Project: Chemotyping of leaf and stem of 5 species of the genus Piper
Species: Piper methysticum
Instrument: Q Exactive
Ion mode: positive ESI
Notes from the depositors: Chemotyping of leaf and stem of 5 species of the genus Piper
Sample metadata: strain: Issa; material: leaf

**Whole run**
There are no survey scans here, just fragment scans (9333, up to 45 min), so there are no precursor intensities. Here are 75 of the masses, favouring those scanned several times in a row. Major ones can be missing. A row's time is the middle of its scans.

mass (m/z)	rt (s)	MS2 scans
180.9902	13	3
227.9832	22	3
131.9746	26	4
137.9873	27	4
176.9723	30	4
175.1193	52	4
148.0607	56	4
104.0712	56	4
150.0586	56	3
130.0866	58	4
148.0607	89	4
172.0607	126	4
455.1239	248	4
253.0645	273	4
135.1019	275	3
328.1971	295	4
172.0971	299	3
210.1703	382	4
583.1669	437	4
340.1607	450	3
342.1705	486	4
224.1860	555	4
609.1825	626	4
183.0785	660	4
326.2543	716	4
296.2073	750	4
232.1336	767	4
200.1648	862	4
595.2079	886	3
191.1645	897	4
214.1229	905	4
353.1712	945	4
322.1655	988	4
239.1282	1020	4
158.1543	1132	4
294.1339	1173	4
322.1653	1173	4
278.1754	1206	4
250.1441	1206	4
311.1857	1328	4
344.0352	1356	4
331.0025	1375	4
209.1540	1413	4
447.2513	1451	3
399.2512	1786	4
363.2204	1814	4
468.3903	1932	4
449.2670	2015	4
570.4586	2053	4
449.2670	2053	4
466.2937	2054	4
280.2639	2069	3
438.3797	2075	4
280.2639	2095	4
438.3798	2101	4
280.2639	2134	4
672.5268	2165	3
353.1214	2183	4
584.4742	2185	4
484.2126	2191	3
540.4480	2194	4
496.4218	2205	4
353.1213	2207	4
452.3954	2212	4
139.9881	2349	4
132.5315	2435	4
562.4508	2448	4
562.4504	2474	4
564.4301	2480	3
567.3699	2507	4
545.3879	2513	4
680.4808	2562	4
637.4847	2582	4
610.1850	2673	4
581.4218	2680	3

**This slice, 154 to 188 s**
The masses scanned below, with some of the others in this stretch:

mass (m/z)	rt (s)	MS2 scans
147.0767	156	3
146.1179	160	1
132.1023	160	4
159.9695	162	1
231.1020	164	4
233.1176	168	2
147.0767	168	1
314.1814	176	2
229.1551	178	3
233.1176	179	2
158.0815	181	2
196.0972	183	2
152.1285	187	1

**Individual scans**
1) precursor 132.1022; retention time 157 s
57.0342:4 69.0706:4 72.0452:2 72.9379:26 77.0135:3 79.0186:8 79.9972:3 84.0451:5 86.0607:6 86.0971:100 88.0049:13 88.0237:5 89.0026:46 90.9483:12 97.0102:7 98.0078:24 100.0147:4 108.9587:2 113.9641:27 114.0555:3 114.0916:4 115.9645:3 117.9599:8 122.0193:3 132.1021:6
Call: C6H14NO2+; most likely C6H13NO2 as [M+H]+. No structure assigned. Much of the strong signal is not assigned to this ion.

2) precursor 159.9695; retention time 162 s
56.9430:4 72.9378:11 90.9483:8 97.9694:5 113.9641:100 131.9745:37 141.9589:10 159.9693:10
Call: Likely inorganic or metal-containing ion. Estimated probability 0.80.

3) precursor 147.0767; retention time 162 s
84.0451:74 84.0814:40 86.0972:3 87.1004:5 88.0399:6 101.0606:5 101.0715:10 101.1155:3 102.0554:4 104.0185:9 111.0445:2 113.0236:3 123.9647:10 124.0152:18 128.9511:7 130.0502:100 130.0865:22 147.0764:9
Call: [M+H]+ of C5H10N2O3: Glutamine, NC(=O)CCC(N)C(=O)O. Estimated probability 0.91. Class: Carboxylic acids and derivatives.
Annotated peaks:
147.0764 = C5H11N2O3+ precursor
130.0502 = C5H8NO3+
101.0715 = C4H9N2O+
88.0399 = C3H6NO2+
84.0451 = C4H6NO+
Chance of each structure for C5H10N2O3 [M+H]+:
Glutamine, NC(=O)CCC(N)C(=O)O (0.91)
something else (0.09)

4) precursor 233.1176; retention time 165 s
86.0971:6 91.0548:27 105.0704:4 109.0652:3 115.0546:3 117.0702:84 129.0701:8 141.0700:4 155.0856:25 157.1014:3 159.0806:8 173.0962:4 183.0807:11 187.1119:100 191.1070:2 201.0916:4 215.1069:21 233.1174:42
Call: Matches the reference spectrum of Dihydrokavain. Formula C14H16O3, ion [M+H]+, structure COC1=CC(=O)OC(CCc2ccccc2)C1.
Annotated peaks:
233.1174 = C14H17O3+ precursor
215.1069 = C14H15O2+
201.0916 = C13H13O2+
191.1070 = C12H15O2+
187.1119 = C13H15O+
183.0807 = C13H11O+
173.0962 = C12H13O+
159.0806 = C11H11O+
157.1014 = C12H13+
155.0856 = C12H11+
141.0700 = C11H9+
129.0701 = C10H9+
117.0702 = C9H9+
115.0546 = C9H7+
109.0652 = C7H9O+
105.0704 = C8H9+ from *CCc1ccccc1
91.0548 = C7H7+ benzyl/tropylium

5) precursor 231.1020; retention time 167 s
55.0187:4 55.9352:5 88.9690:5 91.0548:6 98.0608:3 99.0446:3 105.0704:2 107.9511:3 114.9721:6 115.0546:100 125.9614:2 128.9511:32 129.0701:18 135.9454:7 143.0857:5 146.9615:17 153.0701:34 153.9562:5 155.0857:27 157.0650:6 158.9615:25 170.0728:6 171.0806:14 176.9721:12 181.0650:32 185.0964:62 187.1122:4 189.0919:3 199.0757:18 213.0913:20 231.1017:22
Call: [M+H]+ of C14H14O3. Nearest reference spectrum Kawain, c1ccc(C=CC2CC(OC)=CC(=O)O2)cc1; the fit is partial, so an isomer is as likely.
Annotated peaks:
231.1017 = C14H15O3+ precursor
213.0913 = C14H13O2+
199.0757 = C13H11O2+
189.0919 = C12H13O2+
187.1122 = C13H15O+
185.0964 = C13H13O+
181.0650 = C13H9O+
171.0806 = C12H11O+
157.0650 = C11H9O+
155.0857 = C12H11+
153.0701 = C12H9+
143.0857 = C11H11+
129.0701 = C10H9+
115.0546 = C9H7+
99.0446 = C5H7O2+
91.0548 = C7H7+
55.0187 = C3H3O+

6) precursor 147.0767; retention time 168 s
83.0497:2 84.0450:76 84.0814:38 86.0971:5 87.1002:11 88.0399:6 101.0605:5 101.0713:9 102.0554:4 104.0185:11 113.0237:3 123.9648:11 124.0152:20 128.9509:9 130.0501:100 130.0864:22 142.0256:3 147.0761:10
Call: [M+H]+ of C5H10N2O3: Glutamine, NC(=O)CCC(N)C(=O)O. Estimated probability 0.90.
Annotated peaks:
147.0761 = C5H11N2O3+ precursor
130.0501 = C5H8NO3+
102.0554 = C4H8NO2+
101.0713 = C4H9N2O+
88.0399 = C3H6NO2+
84.0450 = C4H6NO+
Chance of each structure for C5H10N2O3 [M+H]+:
Glutamine, NC(=O)CCC(N)C(=O)O (0.90)
something else (0.10)

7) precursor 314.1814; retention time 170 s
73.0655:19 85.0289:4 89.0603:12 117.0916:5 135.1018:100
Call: C12H28NO8+; most likely C12H24O8 as [M+NH4]+. No structure assigned. Estimated probability 1.00.
Annotated peaks:
135.1018 = C6H15O3+
117.0916 = C6H13O2+
89.0603 = C4H9O2+
73.0655 = C4H9O+
Chance of each structure for C12H24O8 [M+NH4]+:
CCOCCOCCOC1OC(CO)C(O)C(O)C1O (in silico) (0.18)
something else (0.82)

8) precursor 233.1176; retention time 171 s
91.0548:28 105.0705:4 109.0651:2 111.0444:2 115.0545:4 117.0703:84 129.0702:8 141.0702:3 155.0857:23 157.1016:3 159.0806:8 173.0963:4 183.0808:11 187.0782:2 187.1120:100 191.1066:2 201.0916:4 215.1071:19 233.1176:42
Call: Putatively Dihydrokavain (C14H16O3, [M+H]+): c1ccccc1CCC1CC(OC)=CC(=O)O1.
Annotated peaks:
233.1176 = C14H17O3+ precursor
215.1071 = C14H15O2+
201.0916 = C13H13O2+
191.1066 = C12H15O2+
187.1120 = C13H15O+
183.0808 = C13H11O+
173.0963 = C12H13O+
159.0806 = C11H11O+
157.1016 = C12H13+
155.0857 = C12H11+
141.0702 = C11H9+
129.0702 = C10H9+
117.0703 = C9H9+
115.0545 = C9H7+
111.0444 = C6H7O2+
109.0651 = C7H9O+
105.0705 = C8H9+ from *CCc1ccccc1
91.0548 = C7H7+ benzyl/tropylium

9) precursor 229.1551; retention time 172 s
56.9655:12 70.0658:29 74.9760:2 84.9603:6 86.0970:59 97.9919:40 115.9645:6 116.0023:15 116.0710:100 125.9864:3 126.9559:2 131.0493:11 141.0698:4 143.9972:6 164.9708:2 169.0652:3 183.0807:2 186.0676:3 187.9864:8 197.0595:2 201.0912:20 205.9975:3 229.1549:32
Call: C11H21N2O3+; most likely C11H20N2O3 as [M+H]+. No structure assigned. Estimated probability 0.98.
Annotated peaks:
229.1549 = C11H21N2O3+ precursor
116.0710 = C5H10NO2+
86.0970 = C5H12N+
70.0658 = C4H8N+
Chance of each structure for C11H20N2O3 [M+H]+:
H-Ile-Pro-OH, CCC(C)C(N)C(=O)N1CCCC1C(=O)O (0.20)
Leucylproline, CC(C)CC(N)C(=O)N1CCCC1C(=O)O (0.08)
something else (0.72)

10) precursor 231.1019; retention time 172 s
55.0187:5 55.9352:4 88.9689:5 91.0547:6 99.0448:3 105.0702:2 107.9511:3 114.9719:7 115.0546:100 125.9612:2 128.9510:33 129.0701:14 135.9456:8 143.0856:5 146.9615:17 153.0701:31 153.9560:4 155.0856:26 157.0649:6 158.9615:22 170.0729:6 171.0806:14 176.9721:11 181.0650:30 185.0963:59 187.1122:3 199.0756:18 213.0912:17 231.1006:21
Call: Tentatively Kawain, COC1=CC(=O)OC(C=Cc2ccccc2)C1 (C14H14O3, [M+H]+). Estimated probability 0.54.
Annotated peaks:
231.1006 = C14H15O3+ precursor
213.0912 = C14H13O2+
199.0756 = C13H11O2+
185.0963 = C13H13O+
181.0650 = C13H9O+
171.0806 = C12H11O+
157.0649 = C11H9O+
155.0856 = C12H11+
153.0701 = C12H9+
143.0856 = C11H11+
129.0701 = C10H9+
115.0546 = C9H7+
91.0547 = C7H7+
55.0187 = C3H3O+
Chance of each structure for C14H14O3 [M+H]+:
Kawain, COC1=CC(=O)OC(C=Cc2ccccc2)C1 (0.54)
3-(methoxymethylidene)-5-[(E)-2-phenylethenyl]oxolan-2-one, COC=C1CC(C=Cc2ccccc2)OC1=O (0.07)
something else (0.39)

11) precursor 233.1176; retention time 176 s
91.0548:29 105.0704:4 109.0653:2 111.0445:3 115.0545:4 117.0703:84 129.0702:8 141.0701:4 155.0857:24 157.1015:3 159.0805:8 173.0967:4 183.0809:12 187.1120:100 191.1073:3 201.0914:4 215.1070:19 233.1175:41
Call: Neutral formula C14H16O3 ([M+H]+); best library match Dihydrokavain, SMILES COC1=CC(=O)OC(CCc2ccccc2)C1.
Annotated peaks:
233.1175 = C14H17O3+ precursor
215.1070 = C14H15O2+
201.0914 = C13H13O2+
191.1073 = C12H15O2+
187.1120 = C13H15O+
183.0809 = C13H11O+
173.0967 = C12H13O+
159.0805 = C11H11O+
157.1015 = C12H13+
155.0857 = C12H11+
141.0701 = C11H9+
129.0702 = C10H9+
117.0703 = C9H9+
115.0545 = C9H7+
111.0445 = C6H7O2+
109.0653 = C7H9O+
105.0704 = C8H9+ from *CCc1ccccc1
91.0548 = C7H7+ benzyl/tropylium

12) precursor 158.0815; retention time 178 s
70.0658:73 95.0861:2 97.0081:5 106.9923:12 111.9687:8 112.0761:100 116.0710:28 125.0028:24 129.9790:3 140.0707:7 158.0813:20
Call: C7H12NO3+; most likely C7H11NO3 as [M+H]+. No structure assigned. Estimated probability 0.98.
Annotated peaks:
158.0813 = C7H12NO3+ precursor
140.0707 = C7H10NO2+
116.0710 = C5H10NO2+
112.0761 = C6H10NO+
70.0658 = C4H8N+
Chance of each structure for C7H11NO3 [M+H]+:
N-acetylproline, CC(=O)N1CCCC1C(=O)O (0.41)
something else (0.59)

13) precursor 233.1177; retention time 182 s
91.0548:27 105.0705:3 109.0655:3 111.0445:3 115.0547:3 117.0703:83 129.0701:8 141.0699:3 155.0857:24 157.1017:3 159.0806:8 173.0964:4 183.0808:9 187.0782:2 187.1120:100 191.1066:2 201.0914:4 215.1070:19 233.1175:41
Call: Dihydrokavain, C14H16O3, [M+H]+, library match (level 2). SMILES COC1=CC(=O)OC(CCc2ccccc2)C1.
Annotated peaks:
233.1175 = C14H17O3+ precursor
215.1070 = C14H15O2+
201.0914 = C13H13O2+
191.1066 = C12H15O2+
187.1120 = C13H15O+
183.0808 = C13H11O+
173.0964 = C12H13O+
159.0806 = C11H11O+
157.1017 = C12H13+
155.0857 = C12H11+
141.0699 = C11H9+
129.0701 = C10H9+
117.0703 = C9H9+
115.0547 = C9H7+
111.0445 = C6H7O2+
109.0655 = C7H9O+
105.0705 = C8H9+ from *CCc1ccccc1
91.0548 = C7H7+ benzyl/tropylium

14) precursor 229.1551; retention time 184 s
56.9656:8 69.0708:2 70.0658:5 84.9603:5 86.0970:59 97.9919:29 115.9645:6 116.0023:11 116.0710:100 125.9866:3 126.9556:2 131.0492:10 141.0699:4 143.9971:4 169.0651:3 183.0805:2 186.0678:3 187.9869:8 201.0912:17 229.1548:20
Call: C11H21N2O3+; most likely C11H20N2O3 as [M+H]+. No structure assigned. Estimated probability 0.94. Class: Carboxylic acids and derivatives.
Annotated peaks:
229.1548 = C11H21N2O3+ precursor
116.0710 = C5H10NO2+
86.0970 = C5H12N+
70.0658 = C4H8N+
Chance of each structure for C11H20N2O3 [M+H]+:
H-Ile-Pro-OH, CCC(C)C(N)C(=O)N1CCCC1C(=O)O (0.30)
Leucylproline, CC(C)CC(N)C(=O)N1CCCC1C(=O)O (0.06)
something else (0.64)

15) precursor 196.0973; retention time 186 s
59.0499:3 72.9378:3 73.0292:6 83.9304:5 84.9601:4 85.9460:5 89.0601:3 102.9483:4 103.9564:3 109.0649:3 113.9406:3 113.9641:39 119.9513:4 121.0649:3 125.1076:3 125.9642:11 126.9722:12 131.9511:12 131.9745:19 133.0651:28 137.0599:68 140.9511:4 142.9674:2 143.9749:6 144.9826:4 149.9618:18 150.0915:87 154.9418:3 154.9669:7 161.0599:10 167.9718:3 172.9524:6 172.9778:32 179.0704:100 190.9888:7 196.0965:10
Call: C10H14NO3+; most likely C10H13NO3 as [M+H]+. No structure assigned. Estimated probability 0.93.
Annotated peaks:
196.0965 = C10H14NO3+ precursor
179.0704 = C10H11O3+
161.0599 = C10H9O2+
150.0915 = C9H12NO+
137.0599 = C8H9O2+
133.0651 = C9H9O+
73.0292 = C3H5O2+
Chance of each structure for C10H13NO3 [M+H]+:
2-amino-3-(4-methoxyphenyl)propanoic acid, COc1ccc(CC(N)C(=O)O)cc1 (0.15)
something else (0.85)

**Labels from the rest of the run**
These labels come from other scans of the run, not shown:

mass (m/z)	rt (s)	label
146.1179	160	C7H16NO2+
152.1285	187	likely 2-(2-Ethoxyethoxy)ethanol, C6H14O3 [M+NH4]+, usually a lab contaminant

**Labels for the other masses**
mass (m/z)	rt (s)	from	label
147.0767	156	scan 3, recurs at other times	Glutamine, C5H10N2O3 [M+H]+ (perhaps background, or a peak's tail)
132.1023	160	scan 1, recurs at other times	probably C6H13NO2 [M+H]+ (the spectrum may be mixed) (perhaps background, or a peak's tail)
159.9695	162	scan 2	probably an inorganic or metal-containing ion
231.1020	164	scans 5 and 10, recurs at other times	tentatively Kawain or an isomer, C14H14O3 [M+H]+ (perhaps background, or a peak's tail)
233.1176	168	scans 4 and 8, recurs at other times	putatively Dihydrokavain, C14H16O3 [M+H]+ (perhaps background, or a peak's tail)
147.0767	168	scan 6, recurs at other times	Glutamine, C5H10N2O3 [M+H]+ (perhaps background, or a peak's tail)
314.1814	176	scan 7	probably C12H24O8 [M+NH4]+
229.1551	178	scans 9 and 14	probably C11H20N2O3 [M+H]+
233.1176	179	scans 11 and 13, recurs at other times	putatively Dihydrokavain, C14H16O3 [M+H]+ (perhaps background, or a peak's tail)
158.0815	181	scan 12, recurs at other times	probably C7H11NO3 [M+H]+ (perhaps background, or a peak's tail)
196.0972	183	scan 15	probably C10H13NO3 [M+H]+